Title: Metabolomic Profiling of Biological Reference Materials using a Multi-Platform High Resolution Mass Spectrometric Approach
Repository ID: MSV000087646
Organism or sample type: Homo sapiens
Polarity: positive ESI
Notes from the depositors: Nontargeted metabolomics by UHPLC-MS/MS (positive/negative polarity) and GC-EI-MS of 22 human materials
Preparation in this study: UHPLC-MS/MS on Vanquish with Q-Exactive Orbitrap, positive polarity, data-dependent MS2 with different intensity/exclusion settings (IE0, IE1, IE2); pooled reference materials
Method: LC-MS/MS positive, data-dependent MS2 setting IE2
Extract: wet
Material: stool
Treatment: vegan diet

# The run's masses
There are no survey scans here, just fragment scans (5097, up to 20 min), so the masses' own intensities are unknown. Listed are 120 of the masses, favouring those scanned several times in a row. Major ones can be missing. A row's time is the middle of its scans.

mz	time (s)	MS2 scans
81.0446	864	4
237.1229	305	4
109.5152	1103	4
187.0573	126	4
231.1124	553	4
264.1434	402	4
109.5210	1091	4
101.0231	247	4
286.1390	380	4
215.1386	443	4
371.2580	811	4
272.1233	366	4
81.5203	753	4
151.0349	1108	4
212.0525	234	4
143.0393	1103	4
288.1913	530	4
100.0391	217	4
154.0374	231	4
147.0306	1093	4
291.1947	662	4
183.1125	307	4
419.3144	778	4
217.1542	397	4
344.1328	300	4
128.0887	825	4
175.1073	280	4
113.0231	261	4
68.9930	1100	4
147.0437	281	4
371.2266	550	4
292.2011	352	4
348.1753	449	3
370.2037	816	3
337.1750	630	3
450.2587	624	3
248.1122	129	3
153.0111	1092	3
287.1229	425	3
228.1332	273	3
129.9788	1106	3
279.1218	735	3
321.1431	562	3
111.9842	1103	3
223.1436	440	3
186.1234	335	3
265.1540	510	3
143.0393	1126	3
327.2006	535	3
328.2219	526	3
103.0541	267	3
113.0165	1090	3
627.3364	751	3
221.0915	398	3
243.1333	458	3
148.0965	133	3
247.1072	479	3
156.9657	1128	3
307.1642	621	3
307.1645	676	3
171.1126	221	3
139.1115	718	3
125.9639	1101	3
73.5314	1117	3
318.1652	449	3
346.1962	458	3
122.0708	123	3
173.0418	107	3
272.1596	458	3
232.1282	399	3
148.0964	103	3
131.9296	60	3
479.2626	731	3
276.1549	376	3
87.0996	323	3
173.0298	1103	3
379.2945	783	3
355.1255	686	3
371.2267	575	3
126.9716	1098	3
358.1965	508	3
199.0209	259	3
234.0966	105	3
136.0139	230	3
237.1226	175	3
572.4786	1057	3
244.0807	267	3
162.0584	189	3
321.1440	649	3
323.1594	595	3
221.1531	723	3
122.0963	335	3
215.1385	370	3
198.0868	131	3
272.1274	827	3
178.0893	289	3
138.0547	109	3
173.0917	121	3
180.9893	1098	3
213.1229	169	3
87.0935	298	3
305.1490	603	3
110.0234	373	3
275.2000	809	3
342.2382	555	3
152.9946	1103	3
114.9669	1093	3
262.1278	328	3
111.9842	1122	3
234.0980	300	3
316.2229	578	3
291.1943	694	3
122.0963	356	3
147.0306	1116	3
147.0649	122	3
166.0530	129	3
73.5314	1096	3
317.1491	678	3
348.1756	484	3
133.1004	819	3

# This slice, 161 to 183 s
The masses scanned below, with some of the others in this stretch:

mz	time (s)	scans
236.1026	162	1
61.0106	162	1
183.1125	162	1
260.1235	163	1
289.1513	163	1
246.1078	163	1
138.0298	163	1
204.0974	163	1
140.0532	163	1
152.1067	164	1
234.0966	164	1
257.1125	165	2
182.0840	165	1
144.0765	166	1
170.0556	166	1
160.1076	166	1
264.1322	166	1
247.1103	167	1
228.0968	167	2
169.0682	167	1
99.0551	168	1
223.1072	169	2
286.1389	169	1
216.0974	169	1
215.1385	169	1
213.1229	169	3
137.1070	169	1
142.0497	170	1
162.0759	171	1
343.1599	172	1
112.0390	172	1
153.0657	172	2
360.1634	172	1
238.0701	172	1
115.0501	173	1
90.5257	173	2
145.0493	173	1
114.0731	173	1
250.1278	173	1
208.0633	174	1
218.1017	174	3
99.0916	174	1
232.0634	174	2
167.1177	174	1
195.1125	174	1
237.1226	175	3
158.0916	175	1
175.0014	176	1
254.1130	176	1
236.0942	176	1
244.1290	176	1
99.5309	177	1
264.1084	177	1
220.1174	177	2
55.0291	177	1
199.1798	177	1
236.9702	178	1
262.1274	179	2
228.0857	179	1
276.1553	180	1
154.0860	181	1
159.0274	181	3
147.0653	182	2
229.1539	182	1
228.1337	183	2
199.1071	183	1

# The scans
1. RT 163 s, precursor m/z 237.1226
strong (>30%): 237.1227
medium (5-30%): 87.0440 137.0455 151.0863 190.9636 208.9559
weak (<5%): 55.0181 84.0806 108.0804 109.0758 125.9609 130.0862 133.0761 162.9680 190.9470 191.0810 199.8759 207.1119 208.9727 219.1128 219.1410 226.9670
Composition C12H17N2O3+; not identified further. This ion alone may not settle the call.
Fragment ions:
  237.1227: C12H17N2O3+ (precursor)
  219.1128: C12H15N2O2+ loss of H2O
  207.1119: C11H15N2O2+ loss of CH2O
  191.0810: C10H11N2O2+ loss of C2H6O
  151.0863: C8H11N2O+ loss of C4H6O2
  133.0761: C8H9N2+
  130.0862: C6H12NO2+
  109.0758: C6H9N2+
  108.0804: C7H10N+
  87.0440: C4H7O2+
  84.0806: C5H10N+
  55.0181: C3H3O+

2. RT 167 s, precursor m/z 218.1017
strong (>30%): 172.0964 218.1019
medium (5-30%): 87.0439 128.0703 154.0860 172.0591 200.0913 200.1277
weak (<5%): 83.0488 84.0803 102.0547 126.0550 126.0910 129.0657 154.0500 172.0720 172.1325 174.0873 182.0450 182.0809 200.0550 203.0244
Composition C9H16NO5+; not identified further. Class: Carboxylic acids and derivatives.
Fragment ions:
  218.1019: C9H16NO5+ (precursor)
  200.0913: C9H14NO4+ loss of H2O
  182.0809: C9H12NO3+ loss of 2 H2O
  172.0964: C8H14NO3+ loss of CH2O2
  154.0860: C8H12NO2+ loss of CH2O2 + H2O
  128.0703: C6H10NO2+ loss of C3H6O3
  126.0910: C7H12NO+ loss of C2H4O4
  126.0550: C6H8NO2+ loss of C3H8O3
  87.0439: C4H7O2+
  84.0803: C5H10N+
  83.0488: C5H7O+

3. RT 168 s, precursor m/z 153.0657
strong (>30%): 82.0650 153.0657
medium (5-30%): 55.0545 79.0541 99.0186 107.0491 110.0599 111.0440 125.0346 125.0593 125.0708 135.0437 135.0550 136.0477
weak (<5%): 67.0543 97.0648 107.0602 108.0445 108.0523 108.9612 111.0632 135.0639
C7H9N2O2+; most likely C7H8N2O2 as [M+H]+. No structure assigned.
Possible structures for C7H8N2O2 [M+H]+ (probability):
  8,8a-dihydro-5H-imidazo[1,5-a]pyridine-1,3-dione, O=C1NC(=O)N2CC=CCC12 (0.20)
  5-[(E)-but-2-enylidene]imidazolidine-2,4-dione, CC=CC=C1NC(=O)NC1=O (0.04)
  something else (0.76)
Fragment ions:
  153.0657: C7H9N2O2+ (precursor)
  135.0550: C7H7N2O+ loss of H2O
  125.0708: C6H9N2O+ loss of CO
  125.0346: C5H5N2O2+ loss of C2H4
  111.0440: C6H7O2+ loss of CH2N2
  110.0599: C6H8NO+ loss of HNCO
  107.0602: C6H7N2+ loss of CH2O2
  99.0186: C3H3N2O2+ loss of C4H6
  82.0650: C5H8N+ loss of C2HNO2
  79.0541: C6H7+ loss of CH2N2O2
  55.0545: C4H7+ loss of C3H2N2O2

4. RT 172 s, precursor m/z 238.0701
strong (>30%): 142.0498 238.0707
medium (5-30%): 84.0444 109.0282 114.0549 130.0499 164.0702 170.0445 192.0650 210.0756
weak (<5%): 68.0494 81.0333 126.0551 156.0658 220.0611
Composition C11H12NO5+; not identified further. Class: Carboxylic acids and derivatives.
Fragment ions:
  238.0707: C11H12NO5+ (precursor)
  210.0756: C10H12NO4+ loss of CO
  192.0650: C10H10NO3+ loss of CH2O2
  170.0445: C7H8NO4+ loss of C4H4O
  164.0702: C9H10NO2+ loss of C2H2O3
  142.0498: C6H8NO3+ loss of C5H4O2
  130.0499: C5H8NO3+
  114.0549: C5H8NO2+
  109.0282: C6H5O2+
  84.0444: C4H6NO+

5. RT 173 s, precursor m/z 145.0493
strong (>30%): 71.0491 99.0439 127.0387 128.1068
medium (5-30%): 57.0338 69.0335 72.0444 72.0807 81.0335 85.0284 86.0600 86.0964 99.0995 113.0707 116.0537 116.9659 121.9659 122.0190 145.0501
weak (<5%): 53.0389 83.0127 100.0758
Composition C6H9O4+; not identified further.
Fragment ions:
  145.0501: C6H9O4+ (precursor)
  127.0387: C6H7O3+ loss of H2O
  99.0439: C5H7O2+ loss of CH2O2
  85.0284: C4H5O2+ loss of C2H4O2
  83.0127: C4H3O2+ loss of C2H6O2
  81.0335: C5H5O+ loss of CH2O2 + H2O
  71.0491: C4H7O+ loss of C2H2O3
  69.0335: C4H5O+ loss of C2H4O3
  57.0338: C3H5O+ loss of C3H4O3
  53.0389: C4H5+ loss of C2H4O4

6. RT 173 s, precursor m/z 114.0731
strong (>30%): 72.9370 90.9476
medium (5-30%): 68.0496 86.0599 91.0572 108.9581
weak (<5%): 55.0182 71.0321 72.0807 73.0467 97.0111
No formula scored well. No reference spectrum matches.

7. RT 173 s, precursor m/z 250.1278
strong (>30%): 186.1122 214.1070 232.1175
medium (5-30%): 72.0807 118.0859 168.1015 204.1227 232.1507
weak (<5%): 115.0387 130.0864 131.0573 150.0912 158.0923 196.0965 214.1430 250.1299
C10H20NO6+; most likely C10H19NO6 as [M+H]+. No structure assigned. Class: Carboxylic acids and derivatives.
Possible structures for C10H19NO6 [M+H]+ (probability):
  CC(C)C(NCC1(O)OCC(O)C1O)C(=O)O (in silico) (0.14)
  CC(C)C(NCC(=O)C(O)C(O)CO)C(=O)O (0.13)
  O=C(O)CCCCNCC1(O)OCC(O)C1O (0.04)
  something else (0.69)
Fragment ions:
  250.1299: C10H20NO6+ (precursor)
  232.1175: C10H18NO5+ loss of H2O
  214.1070: C10H16NO4+ loss of 2 H2O
  204.1227: C9H18NO4+ loss of CH2O2
  186.1122: C9H16NO3+ loss of CH2O2 + H2O
  168.1015: C9H14NO2+
  118.0859: C5H12NO2+
  72.0807: C4H10N+

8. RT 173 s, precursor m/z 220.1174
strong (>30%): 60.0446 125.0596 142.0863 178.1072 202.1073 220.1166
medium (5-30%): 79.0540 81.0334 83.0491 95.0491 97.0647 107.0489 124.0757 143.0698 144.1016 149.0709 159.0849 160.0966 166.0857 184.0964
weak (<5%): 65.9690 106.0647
C9H18NO5+; most likely C9H17NO5 as [M+H]+. No structure assigned. Class: Organooxygen compounds.
Possible structures for C9H17NO5 [M+H]+ (probability):
  N-[2,3,4-trihydroxy-5-(hydroxymethyl)cyclohexyl]acetamide, CC(=O)NC1CC(CO)C(O)C(O)C1O (0.31)
  CC(=O)NC1C(C)OC(CO)C(O)C1O (0.06)
  something else (0.63)
Fragment ions:
  220.1166: C9H18NO5+ (precursor)
  202.1073: C9H16NO4+ loss of H2O
  184.0964: C9H14NO3+ loss of 2 H2O
  178.1072: C7H16NO4+ loss of C2H2O
  166.0857: C9H12NO2+ loss of 3 H2O
  160.0966: C7H14NO3+ loss of C2H4O2
  144.1016: C7H14NO2+ loss of C2H4O3
  143.0698: C7H11O3+ loss of C2H7NO2
  142.0863: C7H12NO2+ loss of C2H6O3
  125.0596: C7H9O2+
  124.0757: C7H10NO+
  107.0489: C7H7O+
  106.0647: C7H8N+
  97.0647: C6H9O+
  95.0491: C6H7O+
  83.0491: C5H7O+
  81.0334: C5H5O+
  79.0540: C6H7+
  60.0446: C2H6NO+

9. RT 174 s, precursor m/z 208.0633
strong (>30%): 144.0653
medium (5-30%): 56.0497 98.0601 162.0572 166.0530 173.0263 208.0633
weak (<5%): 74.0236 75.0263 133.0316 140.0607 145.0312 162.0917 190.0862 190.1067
C7H14NO4S+; most likely C7H13NO4S as [M+H]+. No structure assigned. Class: Carboxylic acids and derivatives.
Possible structures for C7H13NO4S [M+H]+ (probability):
  N-Acetylmethionine sulfoxide, CC(=O)NC(CCS(C)=O)C(=O)O (0.23)
  something else (0.77)
Fragment ions:
  208.0633: C7H14NO4S+ (precursor)
  173.0263: C7H9O3S+ loss of H2O + NH3
  166.0530: C5H12NO3S+ loss of C2H2O
  162.0572: C6H12NO2S+ loss of CH2O2
  144.0653: C6H10NO3+ loss of CH4OS
  98.0601: C5H8NO+
  74.0236: C2H4NO2+
  56.0497: C3H6N+

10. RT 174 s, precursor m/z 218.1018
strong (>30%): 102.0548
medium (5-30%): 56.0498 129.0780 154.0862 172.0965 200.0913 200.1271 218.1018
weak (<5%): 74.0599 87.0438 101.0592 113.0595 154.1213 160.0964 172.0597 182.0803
C9H16NO5+; most likely C9H15NO5 as [M+H]+. No structure assigned. Class: Carboxylic acids and derivatives.
Fragment ions:
  218.1018: C9H16NO5+ (precursor)
  200.0913: C9H14NO4+ loss of H2O
  182.0803: C9H12NO3+ loss of 2 H2O
  172.0965: C8H14NO3+ loss of CH2O2
  172.0597: C7H10NO4+ loss of C2H6O
  160.0964: C7H14NO3+ loss of C2H2O2
  154.0862: C8H12NO2+ loss of CH2O2 + H2O
  102.0548: C4H8NO2+
  87.0438: C4H7O2+
  74.0599: C3H8NO+
  56.0498: C3H6N+

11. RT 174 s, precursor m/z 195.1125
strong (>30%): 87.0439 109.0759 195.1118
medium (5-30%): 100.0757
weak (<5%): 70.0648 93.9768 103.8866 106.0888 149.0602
Composition C10H15N2O2+; not identified further.
Fragment ions:
  195.1118: C10H15N2O2+ (precursor)
  109.0759: C6H9N2+ loss of C4H6O2
  100.0757: C5H10NO+ loss of C5H5NO
  87.0439: C4H7O2+

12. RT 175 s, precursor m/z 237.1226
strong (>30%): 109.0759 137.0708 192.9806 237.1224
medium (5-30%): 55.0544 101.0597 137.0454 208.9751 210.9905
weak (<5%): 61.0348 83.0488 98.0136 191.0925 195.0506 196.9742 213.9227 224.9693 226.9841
Small ions: 137.0708 C7H9N2O+, 109.0759 C6H9N2+, 101.0597 C5H9O2+, 83.0488 C5H7O+, 55.0544 C4H7+. No formula scored well. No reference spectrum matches.

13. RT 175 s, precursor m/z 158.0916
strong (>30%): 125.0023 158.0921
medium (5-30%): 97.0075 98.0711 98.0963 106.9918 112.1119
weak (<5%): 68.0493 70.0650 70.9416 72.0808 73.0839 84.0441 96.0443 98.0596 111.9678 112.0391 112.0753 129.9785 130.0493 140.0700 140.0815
Best ion formula, uncertain: C6H12N3O2+. The call may need more than this one scan.

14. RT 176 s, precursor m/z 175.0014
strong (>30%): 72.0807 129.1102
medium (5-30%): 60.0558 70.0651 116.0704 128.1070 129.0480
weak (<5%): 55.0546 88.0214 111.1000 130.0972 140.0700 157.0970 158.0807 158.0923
No formula scored well. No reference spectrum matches.

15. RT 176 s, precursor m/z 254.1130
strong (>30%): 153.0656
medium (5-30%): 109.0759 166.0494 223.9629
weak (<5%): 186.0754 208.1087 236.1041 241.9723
C11H16N3O4+; most likely C11H15N3O4 as [M+H]+. No structure assigned. Class: Carboxylic acids and derivatives.
Fragment ions:
  166.0494: C8H8NO3+ loss of C3H8N2O
  153.0656: C7H9N2O2+
  109.0759: C6H9N2+

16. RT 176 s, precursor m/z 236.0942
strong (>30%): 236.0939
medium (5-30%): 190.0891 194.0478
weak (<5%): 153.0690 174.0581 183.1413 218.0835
C9H18NO4S+ fits the precursor's mass; [M+H]+ of C9H17NO4S. Structure not assigned.
Fragment ions:
  236.0939: C9H18NO4S+ (precursor)
  218.0835: C9H16NO3S+ loss of H2O
  194.0478: C6H12NO4S+ loss of C3H6
  190.0891: C8H16NO2S+ loss of CH2O2
  174.0581: C7H12NO2S+ loss of C2H6O2

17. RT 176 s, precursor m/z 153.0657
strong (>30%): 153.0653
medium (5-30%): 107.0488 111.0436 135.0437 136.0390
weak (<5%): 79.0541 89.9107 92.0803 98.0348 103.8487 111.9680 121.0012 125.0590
C7H9N2O2+; most likely C7H8N2O2 as [M+H]+. No structure assigned.
Possible structures for C7H8N2O2 [M+H]+ (probability):
  N1-Methyl-4-pyridone-3-carboxamide, Cn1ccc(=O)c(C(N)=O)c1 (0.43)
  [amino(phenyl)methyl] nitrite, NC(ON=O)c1ccccc1 (0.13)
  something else (0.44)
Fragment ions:
  153.0653: C7H9N2O2+ (precursor)
  136.0390: C7H6NO2+ loss of NH3
  111.0436: C6H7O2+ loss of CH2N2
  79.0541: C6H7+ loss of CH2N2O2

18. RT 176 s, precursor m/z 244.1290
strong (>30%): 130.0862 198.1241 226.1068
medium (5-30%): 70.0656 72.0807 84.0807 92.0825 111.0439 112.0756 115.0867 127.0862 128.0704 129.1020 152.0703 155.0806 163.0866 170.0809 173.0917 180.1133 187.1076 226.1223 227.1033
C10H18N3O4+; most likely C10H17N3O4 as [M+H]+. No structure assigned.
Fragment ions:
  227.1033: C10H15N2O4+ loss of NH3
  198.1241: C9H16N3O2+ loss of CH2O2
  187.1076: C8H15N2O3+ loss of C2H3NO
  180.1133: C9H14N3O+ loss of CH2O2 + H2O
  173.0917: C7H13N2O3+ loss of C3H5NO
  170.0809: C8H12NO3+ loss of C2H6N2O
  163.0866: C9H11N2O+
  155.0806: C7H11N2O2+ loss of C3H7NO2
  152.0703: C8H10NO2+ loss of C2H8N2O2
  130.0862: C6H12NO2+
  129.1020: C6H13N2O+
  128.0704: C6H10NO2+
  127.0862: C6H11N2O+
  115.0867: C5H11N2O+
  112.0756: C6H10NO+
  111.0439: C6H7O2+
  84.0807: C5H10N+
  72.0807: C4H10N+
  70.0656: C4H8N+

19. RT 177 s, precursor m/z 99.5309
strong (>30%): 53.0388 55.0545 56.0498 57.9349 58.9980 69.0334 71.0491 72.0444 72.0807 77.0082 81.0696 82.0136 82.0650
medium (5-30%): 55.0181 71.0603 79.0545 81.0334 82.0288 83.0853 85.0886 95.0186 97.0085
No formula scored well. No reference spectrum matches.

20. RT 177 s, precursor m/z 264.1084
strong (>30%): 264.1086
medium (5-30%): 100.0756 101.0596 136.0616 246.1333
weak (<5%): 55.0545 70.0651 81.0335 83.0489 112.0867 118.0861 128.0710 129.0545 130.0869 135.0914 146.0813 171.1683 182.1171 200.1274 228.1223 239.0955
Best ion formula, uncertain: C10H18NO7+. This scan alone may not settle the call.

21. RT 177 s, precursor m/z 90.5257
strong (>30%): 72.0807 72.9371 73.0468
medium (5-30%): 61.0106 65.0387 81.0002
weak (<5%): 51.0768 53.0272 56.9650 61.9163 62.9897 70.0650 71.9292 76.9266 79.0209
No formula scored well. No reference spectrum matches.

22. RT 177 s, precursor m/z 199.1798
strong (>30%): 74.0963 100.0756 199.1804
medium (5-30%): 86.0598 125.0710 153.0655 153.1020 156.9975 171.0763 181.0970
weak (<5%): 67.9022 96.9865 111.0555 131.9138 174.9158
Best ion formula, uncertain: C11H23N2O+.
Possible structures for C11H22N2O [M+H]+ (probability):
  3-cyclohexyl-1,1-diethylurea, CCN(CC)C(=O)NC1CCCCC1 (0.46)
  something else (0.54)
Fragment ions:
  199.1804: C11H23N2O+ (precursor)
  100.0756: C5H10NO+ loss of C6H13N
  86.0598: C4H8NO+
  74.0963: C4H12N+

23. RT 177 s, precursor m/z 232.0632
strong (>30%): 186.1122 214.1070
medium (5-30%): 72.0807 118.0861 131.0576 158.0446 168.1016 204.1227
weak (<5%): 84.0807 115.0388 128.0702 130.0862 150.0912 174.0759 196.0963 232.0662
Best ion formula, uncertain: C9H14NO4S+. This ion alone may not settle the call. Much of the strong signal is not assigned to this ion.

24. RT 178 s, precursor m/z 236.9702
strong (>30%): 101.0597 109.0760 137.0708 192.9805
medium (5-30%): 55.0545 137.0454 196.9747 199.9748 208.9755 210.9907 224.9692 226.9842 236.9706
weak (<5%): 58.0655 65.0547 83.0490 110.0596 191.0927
Precursor loses CO to 208.9755, CO2 to 192.9805. No formula scored well. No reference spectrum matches.

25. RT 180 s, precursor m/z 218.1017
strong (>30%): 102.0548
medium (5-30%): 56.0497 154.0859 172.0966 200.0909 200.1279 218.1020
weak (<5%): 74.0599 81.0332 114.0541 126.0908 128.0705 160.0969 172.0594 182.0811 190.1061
C9H16NO5+; most likely C9H15NO5 as [M+H]+. No structure assigned. Class: Carboxylic acids and derivatives.
Fragment ions:
  218.1020: C9H16NO5+ (precursor)
  200.0909: C9H14NO4+ loss of H2O
  182.0811: C9H12NO3+ loss of 2 H2O
  172.0966: C8H14NO3+ loss of CH2O2
  154.0859: C8H12NO2+ loss of CH2O2 + H2O
  102.0548: C4H8NO2+
  56.0497: C3H6N+

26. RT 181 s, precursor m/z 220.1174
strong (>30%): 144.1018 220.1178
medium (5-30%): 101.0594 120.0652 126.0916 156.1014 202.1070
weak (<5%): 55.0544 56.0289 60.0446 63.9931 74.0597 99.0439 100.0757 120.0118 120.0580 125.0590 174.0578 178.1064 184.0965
C9H18NO5+; most likely C9H17NO5 as [M+H]+. No structure assigned.
Fragment ions:
  220.1178: C9H18NO5+ (precursor)
  202.1070: C9H16NO4+ loss of H2O
  184.0965: C9H14NO3+ loss of 2 H2O
  156.1014: C8H14NO2+ loss of CH2O2 + H2O
  144.1018: C7H14NO2+ loss of C2H4O3
  126.0916: C7H12NO+ loss of C2H6O4
  125.0590: C7H9O2+
  120.0652: C4H10NO3+
  101.0594: C5H9O2+
  99.0439: C5H7O2+
  60.0446: C2H6NO+

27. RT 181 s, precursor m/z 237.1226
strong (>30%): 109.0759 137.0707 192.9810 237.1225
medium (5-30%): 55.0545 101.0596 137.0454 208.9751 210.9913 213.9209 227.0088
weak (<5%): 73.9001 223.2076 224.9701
Small ions: 137.0707 C7H9N2O+, 109.0759 C6H9N2+, 101.0596 C5H9O2+, 55.0545 C4H7+. No formula scored well. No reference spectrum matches.

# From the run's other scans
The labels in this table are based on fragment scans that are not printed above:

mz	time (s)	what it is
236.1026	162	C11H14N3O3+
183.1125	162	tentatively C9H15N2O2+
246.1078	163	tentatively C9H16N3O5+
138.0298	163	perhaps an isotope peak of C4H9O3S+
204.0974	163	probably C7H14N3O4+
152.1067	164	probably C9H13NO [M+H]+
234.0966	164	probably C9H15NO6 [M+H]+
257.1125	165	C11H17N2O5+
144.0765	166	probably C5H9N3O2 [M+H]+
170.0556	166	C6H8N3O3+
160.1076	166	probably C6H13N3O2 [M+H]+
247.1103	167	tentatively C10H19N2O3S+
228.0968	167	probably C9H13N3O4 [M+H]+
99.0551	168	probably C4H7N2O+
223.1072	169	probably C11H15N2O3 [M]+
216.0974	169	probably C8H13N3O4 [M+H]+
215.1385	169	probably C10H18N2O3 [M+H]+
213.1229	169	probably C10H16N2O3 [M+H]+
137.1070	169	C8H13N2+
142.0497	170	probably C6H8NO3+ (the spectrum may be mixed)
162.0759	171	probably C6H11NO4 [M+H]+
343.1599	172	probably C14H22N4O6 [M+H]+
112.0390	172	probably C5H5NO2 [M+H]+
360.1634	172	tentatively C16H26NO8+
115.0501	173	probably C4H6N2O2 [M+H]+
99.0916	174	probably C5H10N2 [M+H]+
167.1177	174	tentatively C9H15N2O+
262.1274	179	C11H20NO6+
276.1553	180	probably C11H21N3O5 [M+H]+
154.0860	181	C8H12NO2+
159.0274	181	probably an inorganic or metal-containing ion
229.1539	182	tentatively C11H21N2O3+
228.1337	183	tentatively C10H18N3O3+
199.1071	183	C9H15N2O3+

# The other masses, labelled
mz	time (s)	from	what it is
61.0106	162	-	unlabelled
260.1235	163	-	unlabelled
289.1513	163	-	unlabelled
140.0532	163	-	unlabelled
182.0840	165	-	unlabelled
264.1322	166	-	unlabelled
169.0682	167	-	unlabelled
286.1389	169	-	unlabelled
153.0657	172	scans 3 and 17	probably C7H8N2O2 [M+H]+
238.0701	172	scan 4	C11H12NO5+
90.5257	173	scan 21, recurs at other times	unlabelled (perhaps background, or a peak's tail)
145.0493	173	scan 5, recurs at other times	C6H9O4+ (perhaps background, or a peak's tail)
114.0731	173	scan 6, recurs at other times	unlabelled (perhaps background, or a peak's tail)
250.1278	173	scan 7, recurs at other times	probably C10H19NO6 [M+H]+ (perhaps background, or a peak's tail)
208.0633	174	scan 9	probably C7H13NO4S [M+H]+
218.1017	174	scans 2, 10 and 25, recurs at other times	probably C9H15NO5 [M+H]+ (perhaps background, or a peak's tail)
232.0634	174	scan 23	tentatively C9H14NO4S+ (the spectrum may be mixed)
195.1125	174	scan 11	C10H15N2O2+
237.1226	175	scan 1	probably C12H17N2O3+
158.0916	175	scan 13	tentatively C6H12N3O2+
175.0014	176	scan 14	unlabelled
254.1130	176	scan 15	probably C11H15N3O4 [M+H]+
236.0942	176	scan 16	probably C9H17NO4S [M+H]+
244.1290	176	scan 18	probably C10H17N3O4 [M+H]+
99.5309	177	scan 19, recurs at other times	unlabelled (perhaps background, or a peak's tail)
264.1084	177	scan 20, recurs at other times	tentatively C10H18NO7+ (perhaps background, or a peak's tail)
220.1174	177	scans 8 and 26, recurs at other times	probably C9H17NO5 [M+H]+ (perhaps background, or a peak's tail)
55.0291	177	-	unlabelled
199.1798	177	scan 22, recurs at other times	tentatively C11H23N2O+ (perhaps background, or a peak's tail)
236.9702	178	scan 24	unlabelled
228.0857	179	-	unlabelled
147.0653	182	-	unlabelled